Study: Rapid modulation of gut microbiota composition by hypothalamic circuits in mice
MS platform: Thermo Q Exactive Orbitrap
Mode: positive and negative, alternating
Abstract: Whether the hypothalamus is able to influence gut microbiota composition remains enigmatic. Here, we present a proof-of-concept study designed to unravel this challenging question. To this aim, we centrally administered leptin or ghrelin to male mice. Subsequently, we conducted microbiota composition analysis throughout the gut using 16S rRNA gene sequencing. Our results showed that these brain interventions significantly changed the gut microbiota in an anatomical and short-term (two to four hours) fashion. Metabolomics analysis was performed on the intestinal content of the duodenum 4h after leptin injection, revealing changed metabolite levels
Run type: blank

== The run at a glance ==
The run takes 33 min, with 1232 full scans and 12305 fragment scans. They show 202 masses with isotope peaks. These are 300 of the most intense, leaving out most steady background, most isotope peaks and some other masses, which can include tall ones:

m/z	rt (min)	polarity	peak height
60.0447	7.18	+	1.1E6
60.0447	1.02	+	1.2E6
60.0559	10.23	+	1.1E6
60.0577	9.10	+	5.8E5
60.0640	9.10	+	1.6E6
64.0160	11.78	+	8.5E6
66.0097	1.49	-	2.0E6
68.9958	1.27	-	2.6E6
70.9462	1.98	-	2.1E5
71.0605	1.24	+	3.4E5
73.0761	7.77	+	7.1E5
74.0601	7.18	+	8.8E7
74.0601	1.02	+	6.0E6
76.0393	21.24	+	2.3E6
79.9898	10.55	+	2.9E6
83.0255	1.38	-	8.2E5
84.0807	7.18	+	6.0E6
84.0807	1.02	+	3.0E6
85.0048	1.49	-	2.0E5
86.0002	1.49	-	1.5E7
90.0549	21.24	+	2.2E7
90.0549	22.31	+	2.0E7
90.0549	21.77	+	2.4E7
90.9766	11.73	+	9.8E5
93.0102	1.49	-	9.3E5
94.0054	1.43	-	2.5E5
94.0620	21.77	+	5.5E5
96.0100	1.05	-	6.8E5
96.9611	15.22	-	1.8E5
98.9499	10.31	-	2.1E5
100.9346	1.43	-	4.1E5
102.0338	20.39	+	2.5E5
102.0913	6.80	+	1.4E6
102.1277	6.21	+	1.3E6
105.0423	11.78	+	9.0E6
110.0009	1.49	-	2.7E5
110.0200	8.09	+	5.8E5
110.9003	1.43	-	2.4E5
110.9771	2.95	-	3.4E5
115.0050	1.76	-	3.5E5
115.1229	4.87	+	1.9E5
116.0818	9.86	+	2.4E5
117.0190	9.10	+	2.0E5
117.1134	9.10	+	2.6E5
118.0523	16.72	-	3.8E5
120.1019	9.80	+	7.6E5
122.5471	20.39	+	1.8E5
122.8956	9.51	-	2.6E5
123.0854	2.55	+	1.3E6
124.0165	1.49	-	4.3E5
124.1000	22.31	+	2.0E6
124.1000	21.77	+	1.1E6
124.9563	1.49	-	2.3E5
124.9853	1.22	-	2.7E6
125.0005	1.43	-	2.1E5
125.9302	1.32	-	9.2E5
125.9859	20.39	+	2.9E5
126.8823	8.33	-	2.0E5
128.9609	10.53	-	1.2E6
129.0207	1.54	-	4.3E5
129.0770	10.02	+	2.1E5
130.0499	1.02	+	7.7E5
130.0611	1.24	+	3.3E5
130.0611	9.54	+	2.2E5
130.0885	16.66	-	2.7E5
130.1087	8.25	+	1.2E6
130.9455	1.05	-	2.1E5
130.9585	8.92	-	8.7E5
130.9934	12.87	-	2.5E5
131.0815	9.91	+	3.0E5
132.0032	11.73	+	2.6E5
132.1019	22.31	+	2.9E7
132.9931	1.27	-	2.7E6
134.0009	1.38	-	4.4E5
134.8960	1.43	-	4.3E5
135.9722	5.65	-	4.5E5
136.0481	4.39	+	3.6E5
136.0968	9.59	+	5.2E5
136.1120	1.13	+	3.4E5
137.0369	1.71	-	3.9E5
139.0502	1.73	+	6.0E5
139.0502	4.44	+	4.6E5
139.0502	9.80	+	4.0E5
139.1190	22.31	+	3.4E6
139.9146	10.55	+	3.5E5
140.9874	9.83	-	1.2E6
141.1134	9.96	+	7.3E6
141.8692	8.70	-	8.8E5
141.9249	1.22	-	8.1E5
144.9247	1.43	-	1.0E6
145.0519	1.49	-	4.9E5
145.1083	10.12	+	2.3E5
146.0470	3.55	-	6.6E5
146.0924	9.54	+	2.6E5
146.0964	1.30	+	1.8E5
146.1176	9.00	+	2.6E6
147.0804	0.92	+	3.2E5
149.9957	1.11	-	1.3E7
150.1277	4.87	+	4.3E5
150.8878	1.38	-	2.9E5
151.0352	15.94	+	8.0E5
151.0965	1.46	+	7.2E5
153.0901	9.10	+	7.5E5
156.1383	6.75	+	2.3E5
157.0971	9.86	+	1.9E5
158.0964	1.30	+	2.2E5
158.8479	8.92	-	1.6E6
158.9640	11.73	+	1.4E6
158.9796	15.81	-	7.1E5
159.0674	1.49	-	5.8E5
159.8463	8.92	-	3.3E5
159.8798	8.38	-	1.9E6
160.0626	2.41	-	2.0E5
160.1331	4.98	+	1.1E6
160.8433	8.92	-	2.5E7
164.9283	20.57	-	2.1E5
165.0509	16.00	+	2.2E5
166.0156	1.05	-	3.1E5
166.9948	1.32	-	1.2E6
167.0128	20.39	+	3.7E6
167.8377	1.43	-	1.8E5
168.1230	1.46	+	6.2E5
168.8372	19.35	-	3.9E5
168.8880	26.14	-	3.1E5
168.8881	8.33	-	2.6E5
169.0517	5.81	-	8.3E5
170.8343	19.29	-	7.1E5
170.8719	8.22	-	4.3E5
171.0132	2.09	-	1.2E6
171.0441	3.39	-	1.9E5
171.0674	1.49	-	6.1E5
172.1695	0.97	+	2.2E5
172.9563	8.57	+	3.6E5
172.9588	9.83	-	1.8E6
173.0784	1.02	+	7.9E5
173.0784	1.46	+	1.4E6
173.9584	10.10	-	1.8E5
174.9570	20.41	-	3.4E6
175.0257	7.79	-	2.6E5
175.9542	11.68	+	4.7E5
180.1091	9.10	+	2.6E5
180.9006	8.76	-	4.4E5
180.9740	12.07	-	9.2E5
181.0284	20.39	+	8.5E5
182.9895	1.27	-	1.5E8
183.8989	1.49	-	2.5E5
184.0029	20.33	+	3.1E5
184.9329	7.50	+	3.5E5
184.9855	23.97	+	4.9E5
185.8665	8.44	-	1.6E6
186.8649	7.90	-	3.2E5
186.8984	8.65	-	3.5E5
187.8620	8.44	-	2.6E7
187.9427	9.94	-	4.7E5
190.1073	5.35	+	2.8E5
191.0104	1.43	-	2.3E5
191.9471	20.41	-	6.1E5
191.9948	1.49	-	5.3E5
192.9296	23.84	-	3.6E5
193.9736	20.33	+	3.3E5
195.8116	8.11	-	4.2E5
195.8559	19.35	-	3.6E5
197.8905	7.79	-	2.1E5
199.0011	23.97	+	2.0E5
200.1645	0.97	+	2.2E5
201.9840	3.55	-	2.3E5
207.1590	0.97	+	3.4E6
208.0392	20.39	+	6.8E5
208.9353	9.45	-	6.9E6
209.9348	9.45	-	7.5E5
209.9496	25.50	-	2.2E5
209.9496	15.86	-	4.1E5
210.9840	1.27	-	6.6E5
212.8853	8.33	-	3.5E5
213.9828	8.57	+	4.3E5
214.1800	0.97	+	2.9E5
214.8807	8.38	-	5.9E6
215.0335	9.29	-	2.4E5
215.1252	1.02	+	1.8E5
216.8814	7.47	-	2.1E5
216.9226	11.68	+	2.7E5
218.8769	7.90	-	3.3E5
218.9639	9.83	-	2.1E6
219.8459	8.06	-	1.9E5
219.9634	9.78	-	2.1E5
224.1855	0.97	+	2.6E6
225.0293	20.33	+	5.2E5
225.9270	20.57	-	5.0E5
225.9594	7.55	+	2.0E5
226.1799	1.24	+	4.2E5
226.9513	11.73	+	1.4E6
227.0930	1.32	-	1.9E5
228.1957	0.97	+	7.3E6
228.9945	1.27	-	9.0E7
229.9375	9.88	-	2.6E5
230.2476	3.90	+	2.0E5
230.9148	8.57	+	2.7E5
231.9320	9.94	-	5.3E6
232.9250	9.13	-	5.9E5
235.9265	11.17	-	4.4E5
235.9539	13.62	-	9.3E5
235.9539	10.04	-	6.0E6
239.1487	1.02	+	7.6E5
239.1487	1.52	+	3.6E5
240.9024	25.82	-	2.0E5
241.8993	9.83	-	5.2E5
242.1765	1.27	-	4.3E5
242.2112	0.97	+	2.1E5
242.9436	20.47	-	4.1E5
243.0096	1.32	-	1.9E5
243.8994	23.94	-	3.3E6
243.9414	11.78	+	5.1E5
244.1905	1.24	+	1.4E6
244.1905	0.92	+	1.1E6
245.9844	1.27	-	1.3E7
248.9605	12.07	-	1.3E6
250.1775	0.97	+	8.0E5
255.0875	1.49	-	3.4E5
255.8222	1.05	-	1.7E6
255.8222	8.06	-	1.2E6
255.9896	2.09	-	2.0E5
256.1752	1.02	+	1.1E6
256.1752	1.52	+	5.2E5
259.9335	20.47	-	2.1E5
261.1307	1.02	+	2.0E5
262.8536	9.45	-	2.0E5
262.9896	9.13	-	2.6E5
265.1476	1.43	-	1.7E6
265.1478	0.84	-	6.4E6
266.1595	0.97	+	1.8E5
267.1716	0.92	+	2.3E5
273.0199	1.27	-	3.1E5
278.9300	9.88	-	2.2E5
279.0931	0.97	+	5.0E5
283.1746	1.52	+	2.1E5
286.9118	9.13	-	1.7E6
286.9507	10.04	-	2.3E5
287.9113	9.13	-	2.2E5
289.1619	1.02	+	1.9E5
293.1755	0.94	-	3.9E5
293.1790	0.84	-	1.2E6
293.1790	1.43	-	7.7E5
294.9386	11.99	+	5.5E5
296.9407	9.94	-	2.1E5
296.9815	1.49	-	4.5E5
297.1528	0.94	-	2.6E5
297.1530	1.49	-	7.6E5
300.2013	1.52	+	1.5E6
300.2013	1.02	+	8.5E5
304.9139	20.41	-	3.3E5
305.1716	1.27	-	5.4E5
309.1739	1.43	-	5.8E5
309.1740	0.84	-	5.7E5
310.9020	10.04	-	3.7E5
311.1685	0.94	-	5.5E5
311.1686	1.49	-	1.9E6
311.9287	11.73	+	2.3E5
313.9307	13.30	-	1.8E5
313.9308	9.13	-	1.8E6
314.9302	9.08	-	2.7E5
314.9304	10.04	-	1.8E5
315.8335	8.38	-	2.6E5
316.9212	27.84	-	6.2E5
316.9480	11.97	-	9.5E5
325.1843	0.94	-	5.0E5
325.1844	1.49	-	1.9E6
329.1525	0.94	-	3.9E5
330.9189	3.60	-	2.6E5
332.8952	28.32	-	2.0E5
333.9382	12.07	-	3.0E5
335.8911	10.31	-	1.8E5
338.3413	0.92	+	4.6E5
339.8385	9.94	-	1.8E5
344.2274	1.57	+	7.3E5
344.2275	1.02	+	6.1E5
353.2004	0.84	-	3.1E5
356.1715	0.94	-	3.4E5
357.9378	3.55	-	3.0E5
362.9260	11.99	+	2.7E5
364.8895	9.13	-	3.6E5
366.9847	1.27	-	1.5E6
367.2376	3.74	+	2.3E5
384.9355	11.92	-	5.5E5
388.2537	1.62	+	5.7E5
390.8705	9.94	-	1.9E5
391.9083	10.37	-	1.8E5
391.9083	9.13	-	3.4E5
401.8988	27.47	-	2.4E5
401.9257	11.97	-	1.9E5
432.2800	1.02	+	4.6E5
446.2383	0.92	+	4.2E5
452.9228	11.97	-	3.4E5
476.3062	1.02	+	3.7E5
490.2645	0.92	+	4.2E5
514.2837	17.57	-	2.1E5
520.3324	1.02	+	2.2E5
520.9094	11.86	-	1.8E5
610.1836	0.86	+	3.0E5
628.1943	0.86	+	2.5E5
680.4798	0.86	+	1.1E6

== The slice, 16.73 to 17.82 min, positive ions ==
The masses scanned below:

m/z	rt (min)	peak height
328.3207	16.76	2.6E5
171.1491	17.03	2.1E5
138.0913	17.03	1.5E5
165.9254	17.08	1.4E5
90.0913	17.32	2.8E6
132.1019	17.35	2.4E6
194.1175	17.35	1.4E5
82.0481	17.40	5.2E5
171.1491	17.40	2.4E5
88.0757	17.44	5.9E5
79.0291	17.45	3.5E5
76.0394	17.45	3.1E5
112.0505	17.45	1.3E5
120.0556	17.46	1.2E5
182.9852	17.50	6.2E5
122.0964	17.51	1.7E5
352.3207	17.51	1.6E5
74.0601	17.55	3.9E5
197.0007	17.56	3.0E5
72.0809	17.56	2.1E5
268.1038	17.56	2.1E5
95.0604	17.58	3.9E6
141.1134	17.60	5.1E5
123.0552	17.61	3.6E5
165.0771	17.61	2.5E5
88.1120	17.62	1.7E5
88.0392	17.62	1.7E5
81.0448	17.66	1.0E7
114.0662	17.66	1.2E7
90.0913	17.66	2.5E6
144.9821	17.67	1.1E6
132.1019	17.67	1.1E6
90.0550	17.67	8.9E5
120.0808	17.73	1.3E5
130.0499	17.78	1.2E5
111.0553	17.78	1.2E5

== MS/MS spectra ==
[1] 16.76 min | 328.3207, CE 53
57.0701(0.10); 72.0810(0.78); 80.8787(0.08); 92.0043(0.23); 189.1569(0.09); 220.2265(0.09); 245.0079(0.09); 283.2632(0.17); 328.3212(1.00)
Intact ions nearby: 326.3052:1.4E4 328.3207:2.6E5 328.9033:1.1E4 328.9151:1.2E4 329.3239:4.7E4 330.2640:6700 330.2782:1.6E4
Likely formula C20H41NO2 ([M+H]+, ion C20H42NO2+). Confidence 0.91. Class: Fatty Acyls. A better scan would help confirm this.
Annotated peaks: 57.0701 C4H9+ | 72.0810 C4H10N+ | 283.2632 C18H35O2+ loss of C2H7N | 328.3212 C20H42NO2+ (precursor)
Chance of each structure for C20H41NO2 [M+H]+: 2-(dimethylamino)ethyl hexadecanoate, CCCCCCCCCCCCCCCC(=O)OCCN(C)C, p=15% | 1-(dimethylamino)ethyl hexadecanoate, CCCCCCCCCCCCCCCC(=O)OC(C)N(C)C, p=8% | not listed, p=77%

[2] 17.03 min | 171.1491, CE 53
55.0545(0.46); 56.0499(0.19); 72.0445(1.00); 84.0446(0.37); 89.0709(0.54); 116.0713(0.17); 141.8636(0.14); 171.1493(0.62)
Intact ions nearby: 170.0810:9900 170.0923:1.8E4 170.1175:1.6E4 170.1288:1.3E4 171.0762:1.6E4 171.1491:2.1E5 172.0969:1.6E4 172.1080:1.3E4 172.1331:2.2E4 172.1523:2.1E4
Likely formula C9H18N2O ([M+H]+, ion C9H19N2O+). Confidence 0.95.
Annotated peaks: 55.0545 C4H7+ loss of C5H12N2O | 56.0499 C3H6N+ loss of C6H13NO | 72.0445 C3H6NO+ loss of C6H13N | 84.0446 C4H6NO+ loss of C5H13N | 89.0709 C3H9N2O+ loss of C6H10 | 171.1493 C9H19N2O+ (precursor)
Chance of each structure for C9H18N2O [M+H]+: 3-Cyclohexyl-1,1-dimethylurea, CN(C)C(=O)NC1CCCCC1, p=28% | N,N,4,4,6-pentamethyl-5,6-dihydro-1,3-oxazin-2-amine, CC1CC(C)(C)N=C(N(C)C)O1, p=4% | not listed, p=68%

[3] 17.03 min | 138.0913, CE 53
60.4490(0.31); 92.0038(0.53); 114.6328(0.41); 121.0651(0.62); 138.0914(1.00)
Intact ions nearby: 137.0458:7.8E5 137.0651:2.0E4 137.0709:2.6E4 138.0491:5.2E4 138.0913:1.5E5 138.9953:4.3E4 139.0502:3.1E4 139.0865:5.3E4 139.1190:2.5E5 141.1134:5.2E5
Ion formula C8H12NO+; adduct and structure open.

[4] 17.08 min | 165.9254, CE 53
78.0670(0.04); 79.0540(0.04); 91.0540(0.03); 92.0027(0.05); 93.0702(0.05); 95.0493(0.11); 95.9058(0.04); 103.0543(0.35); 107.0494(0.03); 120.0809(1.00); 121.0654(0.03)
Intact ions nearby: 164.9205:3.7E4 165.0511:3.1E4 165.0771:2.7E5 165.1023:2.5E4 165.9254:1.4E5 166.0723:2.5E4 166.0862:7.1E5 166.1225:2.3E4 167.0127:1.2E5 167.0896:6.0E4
No annotation. The spectrum may be mixed.

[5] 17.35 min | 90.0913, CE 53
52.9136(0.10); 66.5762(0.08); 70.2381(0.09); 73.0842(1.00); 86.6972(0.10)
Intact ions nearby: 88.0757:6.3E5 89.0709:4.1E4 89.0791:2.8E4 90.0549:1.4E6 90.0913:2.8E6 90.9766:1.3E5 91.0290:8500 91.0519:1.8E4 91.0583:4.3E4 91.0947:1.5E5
Ion formula C4H12NO+; adduct and structure open. A better scan would help confirm this. Some main peaks are unassigned, so the spectrum may be mixed.

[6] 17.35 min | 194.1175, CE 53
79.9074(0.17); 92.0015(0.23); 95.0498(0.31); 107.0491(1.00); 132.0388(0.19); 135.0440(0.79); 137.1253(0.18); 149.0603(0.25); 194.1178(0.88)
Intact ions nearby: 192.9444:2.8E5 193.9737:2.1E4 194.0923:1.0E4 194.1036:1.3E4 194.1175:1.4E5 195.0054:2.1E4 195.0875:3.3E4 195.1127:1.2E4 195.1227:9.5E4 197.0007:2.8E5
Neutral losses: C2H7N to 149.0603, C3H9N to 135.0440.

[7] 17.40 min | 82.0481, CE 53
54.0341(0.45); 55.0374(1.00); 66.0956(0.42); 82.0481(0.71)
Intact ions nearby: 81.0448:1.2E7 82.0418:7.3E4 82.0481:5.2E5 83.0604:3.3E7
Ion formula C4H5N2+; adduct and structure open. The selected precursor is its M+1 isotope peak.

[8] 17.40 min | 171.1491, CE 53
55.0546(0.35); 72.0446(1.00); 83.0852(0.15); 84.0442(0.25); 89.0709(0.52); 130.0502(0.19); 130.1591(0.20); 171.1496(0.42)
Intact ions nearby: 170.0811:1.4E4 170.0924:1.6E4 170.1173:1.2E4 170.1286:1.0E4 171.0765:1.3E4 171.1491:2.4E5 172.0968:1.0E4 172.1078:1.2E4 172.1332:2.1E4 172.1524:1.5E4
Tentatively 3-Cyclohexyl-1,1-dimethylurea, CN(C)C(=O)NC1CCCCC1 (C9H18N2O, [M+H]+). Confidence 0.60.
Annotated peaks: 55.0546 C4H7+ loss of C5H12N2O | 72.0446 C3H6NO+ loss of C6H13N | 83.0852 C6H11+ loss of C3H8N2O | 84.0442 C4H6NO+ loss of C5H13N | 89.0709 C3H9N2O+ loss of C6H10 | 171.1496 C9H19N2O+ (precursor)
Chance of each structure for C9H18N2O [M+H]+: 3-Cyclohexyl-1,1-dimethylurea, CN(C)C(=O)NC1CCCCC1, p=60% | N,N,4,4,6-pentamethyl-5,6-dihydro-1,3-oxazin-2-amine, CC1CC(C)(C)N=C(N(C)C)O1, p=10% | not listed, p=30%

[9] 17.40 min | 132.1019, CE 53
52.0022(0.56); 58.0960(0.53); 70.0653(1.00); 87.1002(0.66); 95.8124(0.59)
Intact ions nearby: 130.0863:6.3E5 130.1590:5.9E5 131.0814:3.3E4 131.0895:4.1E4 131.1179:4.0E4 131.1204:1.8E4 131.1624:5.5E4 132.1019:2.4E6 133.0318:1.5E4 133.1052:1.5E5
Likely formula C6H13NO2 ([M+H]+, ion C6H14NO2+). Some main peaks are unassigned, so the spectrum may be mixed.

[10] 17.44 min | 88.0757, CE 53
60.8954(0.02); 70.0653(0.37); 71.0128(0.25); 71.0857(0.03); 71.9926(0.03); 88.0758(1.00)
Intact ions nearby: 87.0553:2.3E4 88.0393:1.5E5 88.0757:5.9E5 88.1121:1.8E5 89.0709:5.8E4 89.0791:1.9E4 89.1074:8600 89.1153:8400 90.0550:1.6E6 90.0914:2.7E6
Likely formula C4H9NO ([M+H]+, ion C4H10NO+). Confidence 0.80.
Annotated peaks: 70.0653 C4H8N+ loss of H2O | 88.0758 C4H10NO+ (precursor)
Chance of each structure for C4H9NO [M+H]+: 2-(1-Aziridinyl)ethanol, OCCN1CC1, p=25% | 2-aminobut-3-en-2-ol, C=CC(C)(N)O, p=6% | (1-methylaziridin-2-yl)methanol, CN1CC1CO, p=4% | not listed, p=65%

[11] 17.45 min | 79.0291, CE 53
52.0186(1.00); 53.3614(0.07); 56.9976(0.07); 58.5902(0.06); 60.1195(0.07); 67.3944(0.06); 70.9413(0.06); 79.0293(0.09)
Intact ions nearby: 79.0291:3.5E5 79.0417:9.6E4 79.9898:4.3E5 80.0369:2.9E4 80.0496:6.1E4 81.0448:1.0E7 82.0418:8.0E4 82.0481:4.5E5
Likely formula C4H2N2 ([M+H]+, ion C4H3N2+). Confidence 0.75.
Annotated peaks: 52.0186 C3H2N+ loss of HCN | 79.0293 C4H3N2+ (precursor)

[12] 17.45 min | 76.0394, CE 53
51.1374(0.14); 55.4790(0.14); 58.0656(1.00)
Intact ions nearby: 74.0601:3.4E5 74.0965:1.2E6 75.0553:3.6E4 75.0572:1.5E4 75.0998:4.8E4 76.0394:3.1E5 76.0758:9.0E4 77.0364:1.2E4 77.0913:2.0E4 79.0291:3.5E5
Ion formula C2H6NO2+; adduct and structure open. A better scan would help confirm this. Some main peaks are unassigned, so the spectrum may be mixed.

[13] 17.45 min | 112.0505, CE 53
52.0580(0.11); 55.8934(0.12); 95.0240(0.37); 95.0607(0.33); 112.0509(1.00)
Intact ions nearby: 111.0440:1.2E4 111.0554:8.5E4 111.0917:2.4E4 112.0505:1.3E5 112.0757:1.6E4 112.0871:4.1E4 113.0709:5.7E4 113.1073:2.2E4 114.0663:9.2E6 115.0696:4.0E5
Likely formula C4H5N3O ([M+H]+, ion C4H6N3O+).

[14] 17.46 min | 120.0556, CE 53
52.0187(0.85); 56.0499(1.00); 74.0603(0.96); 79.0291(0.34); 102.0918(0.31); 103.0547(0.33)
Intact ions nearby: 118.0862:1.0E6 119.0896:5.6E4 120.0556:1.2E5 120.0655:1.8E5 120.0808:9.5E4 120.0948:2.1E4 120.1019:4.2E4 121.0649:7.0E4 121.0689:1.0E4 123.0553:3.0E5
Ion formula C6H6N3+; adduct and structure open. The spectrum may be mixed.

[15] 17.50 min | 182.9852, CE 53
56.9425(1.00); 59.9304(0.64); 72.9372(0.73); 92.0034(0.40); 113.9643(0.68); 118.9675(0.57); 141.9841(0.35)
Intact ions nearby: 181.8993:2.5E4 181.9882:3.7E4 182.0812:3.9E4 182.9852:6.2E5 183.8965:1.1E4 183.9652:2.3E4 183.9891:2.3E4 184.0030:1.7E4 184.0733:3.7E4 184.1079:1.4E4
Likely inorganic or metal-containing ion. Confidence 0.80.

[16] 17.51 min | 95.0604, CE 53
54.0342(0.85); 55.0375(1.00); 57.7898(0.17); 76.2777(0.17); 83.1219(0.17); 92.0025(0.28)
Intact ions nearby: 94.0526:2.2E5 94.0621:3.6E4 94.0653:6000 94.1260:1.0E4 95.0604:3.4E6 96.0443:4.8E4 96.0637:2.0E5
Ion formula C5H7N2+; adduct and structure open. Some main peaks are unassigned, so the spectrum may be mixed.

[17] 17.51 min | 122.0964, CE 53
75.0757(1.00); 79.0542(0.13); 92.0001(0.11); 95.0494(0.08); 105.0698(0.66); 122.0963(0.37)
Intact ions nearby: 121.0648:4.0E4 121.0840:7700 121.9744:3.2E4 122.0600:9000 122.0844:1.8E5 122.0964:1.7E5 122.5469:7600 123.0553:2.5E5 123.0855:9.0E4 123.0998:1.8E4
Ion formula C8H12N+; adduct and structure open. The spectrum may be mixed.

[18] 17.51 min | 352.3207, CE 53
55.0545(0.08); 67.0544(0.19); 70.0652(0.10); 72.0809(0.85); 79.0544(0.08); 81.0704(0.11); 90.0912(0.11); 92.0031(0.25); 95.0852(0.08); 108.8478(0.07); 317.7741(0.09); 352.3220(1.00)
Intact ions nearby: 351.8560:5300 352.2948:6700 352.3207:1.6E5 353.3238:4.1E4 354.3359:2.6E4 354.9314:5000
[M+H]+ of C22H41NO2; a weak lead is 2-(dimethylamino)ethyl (9Z,12Z)-octadeca-9,12-dienoate, CCCCCC=CCC=CCCCCCCCC(=O)OCCN(C)C or something close to it. Confidence 0.54. Class: Fatty Acyls.
Annotated peaks: 55.0545 C4H7+ | 67.0544 C5H7+ | 70.0652 C4H8N+ | 72.0809 C4H10N+ | 79.0544 C6H7+ | 81.0704 C6H9+ | 90.0912 C4H12NO+ | 95.0852 C7H11+ | 352.3220 C22H42NO2+ (precursor)

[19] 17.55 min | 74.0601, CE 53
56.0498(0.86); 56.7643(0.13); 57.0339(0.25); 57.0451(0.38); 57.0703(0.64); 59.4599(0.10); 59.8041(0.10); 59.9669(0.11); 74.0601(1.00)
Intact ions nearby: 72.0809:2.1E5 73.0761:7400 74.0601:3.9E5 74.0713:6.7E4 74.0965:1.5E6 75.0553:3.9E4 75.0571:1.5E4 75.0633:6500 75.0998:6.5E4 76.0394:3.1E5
Ion formula C3H8NO+; adduct and structure open. A better scan would help confirm this. The spectrum may be mixed.

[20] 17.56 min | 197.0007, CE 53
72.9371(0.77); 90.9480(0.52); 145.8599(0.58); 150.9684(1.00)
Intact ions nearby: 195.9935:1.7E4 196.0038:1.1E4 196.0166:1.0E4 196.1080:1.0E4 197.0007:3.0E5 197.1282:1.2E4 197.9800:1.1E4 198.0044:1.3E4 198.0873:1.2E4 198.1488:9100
Likely inorganic or metal-containing ion. Confidence 0.65.

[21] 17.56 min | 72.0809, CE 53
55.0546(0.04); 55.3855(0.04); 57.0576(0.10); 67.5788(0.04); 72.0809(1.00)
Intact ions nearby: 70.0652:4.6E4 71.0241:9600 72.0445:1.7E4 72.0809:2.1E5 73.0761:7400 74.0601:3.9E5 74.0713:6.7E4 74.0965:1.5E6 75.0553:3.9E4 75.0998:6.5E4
Ion formula C4H10N+; adduct and structure open. Possibly formed in the source. Confidence 1.00.
Annotated peaks: 55.0546 C4H7+ loss of NH3 | 72.0809 C4H10N+ (precursor)

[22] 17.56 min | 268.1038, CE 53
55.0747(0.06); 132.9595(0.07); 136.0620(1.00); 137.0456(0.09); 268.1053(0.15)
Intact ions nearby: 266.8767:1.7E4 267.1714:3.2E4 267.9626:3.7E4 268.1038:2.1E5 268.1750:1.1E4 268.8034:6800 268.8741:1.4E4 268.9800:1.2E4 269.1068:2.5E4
Likely formula C10H13N5O4 ([M+H]+, ion C10H14N5O4+). Confidence 0.73.
Annotated peaks: 136.0620 C5H6N5+ loss of C5H8O4 | 137.0456 C5H5N4O+ loss of C5H9NO3 | 268.1053 C10H14N5O4+ (precursor)
Chance of each structure for C10H13N5O4 [M+H]+: Adenosine, Nc1ncnc2c1ncn2C1OC(CO)C(O)C1O, p=26% | 2-(6-aminopurin-9-yl)-5-methoxyoxolane-3,4-diol, COC1OC(n2cnc3c(N)ncnc32)C(O)C1O, p=8% | 2-(hydroxymethyl)-5-(2-imino-1H-purin-9-yl)oxolane-3,4-diol, N=c1nc2c(c[nH]1)ncn2C1OC(CO)C(O)C1O, p=5% | 2-(6-aminopurin-9-yl)oxane-3,4,5-triol, Nc1ncnc2c1ncn2C1OCC(O)C(O)C1O, p=3% | not listed, p=58%

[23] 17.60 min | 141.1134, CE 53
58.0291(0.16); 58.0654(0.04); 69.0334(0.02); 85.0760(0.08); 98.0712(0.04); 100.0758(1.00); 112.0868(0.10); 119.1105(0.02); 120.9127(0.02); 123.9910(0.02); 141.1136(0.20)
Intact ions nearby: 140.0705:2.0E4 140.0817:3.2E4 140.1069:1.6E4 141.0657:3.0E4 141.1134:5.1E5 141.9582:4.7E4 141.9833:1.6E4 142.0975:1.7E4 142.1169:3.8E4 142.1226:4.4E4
Ion formula C6H13N4+; adduct and structure open.

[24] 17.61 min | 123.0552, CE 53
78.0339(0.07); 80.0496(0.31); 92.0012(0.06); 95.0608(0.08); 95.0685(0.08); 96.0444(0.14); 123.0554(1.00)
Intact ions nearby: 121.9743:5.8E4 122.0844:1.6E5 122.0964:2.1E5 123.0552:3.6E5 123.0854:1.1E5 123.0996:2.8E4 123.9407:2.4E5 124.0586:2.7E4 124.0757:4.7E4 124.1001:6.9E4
Likely Nicotinamide, NC(=O)c1cccnc1 (C6H6N2O, [M+H]+). Confidence 0.87. Class: Pyridines and derivatives.
Annotated peaks: 78.0339 C5H4N+ loss of CH3NO | 80.0496 C5H6N+ loss of HNCO | 95.0608 C5H7N2+ loss of CO | 96.0444 C5H6NO+ loss of HCN | 123.0554 C6H7N2O+ (precursor)
Chance of each structure for C6H6N2O [M+H]+: Nicotinamide, NC(=O)c1cccnc1, p=87% | Isonicotinamide, NC(=O)c1ccncc1, p=4% | not listed, p=9%

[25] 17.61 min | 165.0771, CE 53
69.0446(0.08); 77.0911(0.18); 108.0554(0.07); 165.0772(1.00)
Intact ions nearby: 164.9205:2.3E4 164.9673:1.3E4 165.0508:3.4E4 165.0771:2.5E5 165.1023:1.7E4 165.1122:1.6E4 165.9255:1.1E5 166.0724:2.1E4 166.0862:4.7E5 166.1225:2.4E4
Ion formula probably C7H9N4O+.

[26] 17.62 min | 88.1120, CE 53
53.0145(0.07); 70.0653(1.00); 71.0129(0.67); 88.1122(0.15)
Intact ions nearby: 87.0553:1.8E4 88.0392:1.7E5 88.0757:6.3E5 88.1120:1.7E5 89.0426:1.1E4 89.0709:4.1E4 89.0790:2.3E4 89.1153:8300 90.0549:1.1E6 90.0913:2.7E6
Ion formula C5H14N+; adduct and structure open. A better scan would help confirm this. The spectrum may be mixed.

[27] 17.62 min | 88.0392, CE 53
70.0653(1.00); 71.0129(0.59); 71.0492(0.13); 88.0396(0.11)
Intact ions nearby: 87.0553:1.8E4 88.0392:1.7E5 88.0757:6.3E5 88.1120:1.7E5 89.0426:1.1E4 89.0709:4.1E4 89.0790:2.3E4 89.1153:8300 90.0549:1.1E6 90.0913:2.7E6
Ion formula C3H6NO2+; adduct and structure open. The spectrum may be mixed.

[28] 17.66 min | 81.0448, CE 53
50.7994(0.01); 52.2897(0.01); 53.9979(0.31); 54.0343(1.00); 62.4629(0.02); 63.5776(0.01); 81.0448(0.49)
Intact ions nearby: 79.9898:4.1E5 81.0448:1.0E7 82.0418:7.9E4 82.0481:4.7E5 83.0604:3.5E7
Likely formula C4H4N2 ([M+H]+, ion C4H5N2+). Confidence 0.88.
Annotated peaks: 54.0343 C3H4N+ loss of HCN | 81.0448 C4H5N2+ (precursor)
Chance of each structure for C4H4N2 [M+H]+: Pyrimidine, c1cncnc1, p=29% | Pyridazine, c1ccnnc1, p=7% | Pyrazine, c1cnccn1, p=7% | not listed, p=57%

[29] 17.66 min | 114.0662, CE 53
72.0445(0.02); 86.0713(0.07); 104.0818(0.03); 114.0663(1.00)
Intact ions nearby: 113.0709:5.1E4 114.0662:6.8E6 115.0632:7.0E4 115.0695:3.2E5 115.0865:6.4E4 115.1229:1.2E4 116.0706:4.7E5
Likely Creatinine, CN1CC(=O)NC1=N (C4H7N3O, [M+H]+). Confidence 0.71.
Annotated peaks: 72.0445 C3H6NO+ loss of CH2N2 | 86.0713 C3H8N3+ loss of CO | 114.0663 C4H8N3O+ (precursor)
Chance of each structure: Creatinine, CN1CC(=O)NC1=N as [M+H]+, p=71% | Creatine, CN(CC(=O)O)C(=N)N as [M+H-H2O]+, p=5% | not listed, p=24%

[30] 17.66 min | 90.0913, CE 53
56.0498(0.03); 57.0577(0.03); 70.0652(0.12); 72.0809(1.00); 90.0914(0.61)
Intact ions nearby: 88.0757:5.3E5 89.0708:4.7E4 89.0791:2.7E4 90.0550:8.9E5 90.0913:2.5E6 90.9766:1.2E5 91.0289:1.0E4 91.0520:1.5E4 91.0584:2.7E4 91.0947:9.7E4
Likely Dimethylethanolamine, CN(C)CCO (C4H11NO, [M+H]+). Confidence 0.77. Class: Organonitrogen compounds.
Annotated peaks: 72.0809 C4H10N+ loss of H2O | 90.0914 C4H12NO+ (precursor)
Chance of each structure for C4H11NO [M+H]+: Dimethylethanolamine, CN(C)CCO, p=77% | not listed, p=23%

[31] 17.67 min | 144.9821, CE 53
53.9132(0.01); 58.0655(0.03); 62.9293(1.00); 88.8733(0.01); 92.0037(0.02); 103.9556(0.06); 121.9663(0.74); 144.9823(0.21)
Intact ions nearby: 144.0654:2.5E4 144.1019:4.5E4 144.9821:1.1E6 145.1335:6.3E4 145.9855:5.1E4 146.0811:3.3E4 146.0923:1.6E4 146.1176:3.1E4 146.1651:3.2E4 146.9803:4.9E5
Likely inorganic or metal-containing ion. Confidence 0.80.

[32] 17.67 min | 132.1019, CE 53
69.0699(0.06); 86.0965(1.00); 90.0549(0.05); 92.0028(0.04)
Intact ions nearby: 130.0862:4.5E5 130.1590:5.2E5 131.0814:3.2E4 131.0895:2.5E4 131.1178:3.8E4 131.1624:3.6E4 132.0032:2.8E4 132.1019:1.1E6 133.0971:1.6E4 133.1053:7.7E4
[M+H]+ of C6H13NO2; a weak lead is Leucine, CC(C)CC(N)C(=O)O or something close to it. Confidence 0.55. Class: Carboxylic acids and derivatives.
Annotated peaks: 69.0699 C5H9+ loss of CH5NO2 | 86.0965 C5H12N+ loss of CH2O2 | 90.0549 C3H8NO2+ loss of C3H6
Chance of each structure for C6H13NO2 [M+H]+: Leucine, CC(C)CC(N)C(=O)O, p=27% | Isoleucine, CCC(C)C(N)C(=O)O, p=10% | not listed, p=63%

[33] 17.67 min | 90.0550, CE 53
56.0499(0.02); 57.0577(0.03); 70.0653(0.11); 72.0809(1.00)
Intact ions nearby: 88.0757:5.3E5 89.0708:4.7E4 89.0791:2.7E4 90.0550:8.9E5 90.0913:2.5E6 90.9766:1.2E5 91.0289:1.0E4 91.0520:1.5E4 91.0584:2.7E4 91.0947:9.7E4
Ion formula C3H8NO2+; adduct and structure open. Some main peaks are unassigned, so the spectrum may be mixed. The spectrum may be mixed.

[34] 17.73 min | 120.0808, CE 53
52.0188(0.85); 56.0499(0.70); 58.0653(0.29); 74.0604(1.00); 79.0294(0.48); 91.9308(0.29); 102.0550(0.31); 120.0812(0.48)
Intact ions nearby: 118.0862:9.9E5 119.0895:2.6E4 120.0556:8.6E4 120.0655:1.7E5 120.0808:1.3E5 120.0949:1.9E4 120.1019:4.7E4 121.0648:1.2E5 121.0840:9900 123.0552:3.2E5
Ion formula C8H10N+; adduct and structure open. Another ion of the same compound would help confirm this. The spectrum may be mixed.

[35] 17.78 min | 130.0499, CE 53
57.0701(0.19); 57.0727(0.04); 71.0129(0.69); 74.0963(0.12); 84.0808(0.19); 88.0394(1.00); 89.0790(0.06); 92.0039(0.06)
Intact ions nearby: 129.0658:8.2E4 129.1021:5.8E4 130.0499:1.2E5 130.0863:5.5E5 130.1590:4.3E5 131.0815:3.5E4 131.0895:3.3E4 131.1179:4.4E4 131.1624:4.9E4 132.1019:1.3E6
Likely formula C5H7NO3 ([M+H]+, ion C5H8NO3+). Confidence 0.88. The spectrum may be mixed.
Annotated peaks: 71.0129 C3H3O2+ loss of C2H5NO | 88.0394 C3H6NO2+ loss of C2H2O

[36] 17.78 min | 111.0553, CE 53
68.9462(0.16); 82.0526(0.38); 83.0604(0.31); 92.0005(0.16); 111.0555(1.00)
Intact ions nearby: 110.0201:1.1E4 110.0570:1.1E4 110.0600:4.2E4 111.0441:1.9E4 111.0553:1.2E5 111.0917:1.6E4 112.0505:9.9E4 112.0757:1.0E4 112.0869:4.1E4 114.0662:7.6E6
Likely formula C5H6N2O ([M+H]+, ion C5H7N2O+). Confidence 0.97.
Annotated peaks: 83.0604 C4H7N2+ loss of CO | 111.0555 C5H7N2O+ (precursor)
Chance of each structure for C5H6N2O [M+H]+: Imidazole-4-acetaldehyde, O=CCc1c[nH]cn1, p=30% | 2-(1H-imidazol-2-yl)ethenol, OC=Cc1ncc[nH]1, p=8% | 1,2-dihydropyrazine-2-carbaldehyde, O=CC1C=NC=CN1, p=5% | not listed, p=57%

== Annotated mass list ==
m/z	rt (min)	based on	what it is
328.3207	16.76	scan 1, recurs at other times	probably C20H41NO2 [M+H]+ (perhaps background, or a peak's tail)
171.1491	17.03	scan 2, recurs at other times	probably C9H18N2O [M+H]+ (perhaps background, or a peak's tail)
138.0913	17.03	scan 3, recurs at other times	probably C8H12NO+ (perhaps background, or a peak's tail)
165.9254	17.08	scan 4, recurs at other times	unknown (perhaps background, or a peak's tail)
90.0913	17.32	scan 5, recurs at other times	probably C4H12NO+ (the spectrum may be mixed) (perhaps background, or a peak's tail)
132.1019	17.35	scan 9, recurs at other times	probably C6H13NO2 [M+H]+ (the spectrum may be mixed) (perhaps background, or a peak's tail)
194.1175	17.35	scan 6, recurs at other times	unknown (perhaps background, or a peak's tail)
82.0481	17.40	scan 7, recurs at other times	perhaps an isotope peak of C4H5N2+ (perhaps background, or a peak's tail)
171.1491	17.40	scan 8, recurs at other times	tentatively 3-Cyclohexyl-1,1-dimethylurea, C9H18N2O [M+H]+ (perhaps background, or a peak's tail)
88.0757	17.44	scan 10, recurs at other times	probably C4H9NO [M+H]+ (perhaps background, or a peak's tail)
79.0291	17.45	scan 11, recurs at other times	probably C4H2N2 [M+H]+ (perhaps background, or a peak's tail)
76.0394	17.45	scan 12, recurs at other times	probably C2H6NO2+ (the spectrum may be mixed) (perhaps background, or a peak's tail)
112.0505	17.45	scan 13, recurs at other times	probably C4H5N3O [M+H]+ (perhaps background, or a peak's tail)
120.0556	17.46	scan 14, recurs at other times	probably C6H6N3+ (the spectrum may be mixed) (perhaps background, or a peak's tail)
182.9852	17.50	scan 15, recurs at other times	probably an inorganic or metal-containing ion (perhaps background, or a peak's tail)
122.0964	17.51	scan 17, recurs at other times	probably C8H12N+ (the spectrum may be mixed) (perhaps background, or a peak's tail)
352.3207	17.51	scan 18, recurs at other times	tentatively 2-(dimethylamino)ethyl (9Z,12Z)-octadeca-9,12-dienoate or an isomer, C22H41NO2 [M+H]+ (perhaps background, or a peak's tail)
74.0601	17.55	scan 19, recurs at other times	probably C3H8NO+ (the spectrum may be mixed) (perhaps background, or a peak's tail)
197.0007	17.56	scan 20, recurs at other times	probably an inorganic or metal-containing ion (perhaps background, or a peak's tail)
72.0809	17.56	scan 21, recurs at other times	C4H10N+ (perhaps background, or a peak's tail)
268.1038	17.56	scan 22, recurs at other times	probably C10H13N5O4 [M+H]+ (perhaps background, or a peak's tail)
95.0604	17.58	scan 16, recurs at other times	probably C5H7N2+ (the spectrum may be mixed) (perhaps background, or a peak's tail)
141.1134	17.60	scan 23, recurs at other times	probably C6H13N4+ (perhaps background, or a peak's tail)
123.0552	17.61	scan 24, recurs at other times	likely Nicotinamide, C6H6N2O [M+H]+ (perhaps background, or a peak's tail)
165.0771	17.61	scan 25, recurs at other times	tentatively C7H9N4O+ (perhaps background, or a peak's tail)
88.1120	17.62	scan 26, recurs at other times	probably C5H14N+ (the spectrum may be mixed) (perhaps background, or a peak's tail)
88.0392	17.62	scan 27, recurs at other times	probably C3H6NO2+ (the spectrum may be mixed) (perhaps background, or a peak's tail)
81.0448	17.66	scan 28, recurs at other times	probably C4H4N2 [M+H]+ (perhaps background, or a peak's tail)
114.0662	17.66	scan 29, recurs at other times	likely Creatinine, C4H7N3O [M+H]+ (perhaps background, or a peak's tail)
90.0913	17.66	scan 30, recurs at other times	likely Dimethylethanolamine, C4H11NO [M+H]+ (perhaps background, or a peak's tail)
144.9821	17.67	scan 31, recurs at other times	probably an inorganic or metal-containing ion (perhaps background, or a peak's tail)
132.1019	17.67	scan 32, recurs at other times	tentatively Leucine or an isomer, C6H13NO2 [M+H]+ (perhaps background, or a peak's tail)
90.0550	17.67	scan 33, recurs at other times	probably C3H8NO2+ (the spectrum may be mixed) (perhaps background, or a peak's tail)
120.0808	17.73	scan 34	probably C8H10N+ (the spectrum may be mixed)
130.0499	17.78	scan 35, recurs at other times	probably C5H7NO3 [M+H]+ (the spectrum may be mixed) (perhaps background, or a peak's tail)
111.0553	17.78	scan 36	probably C5H6N2O [M+H]+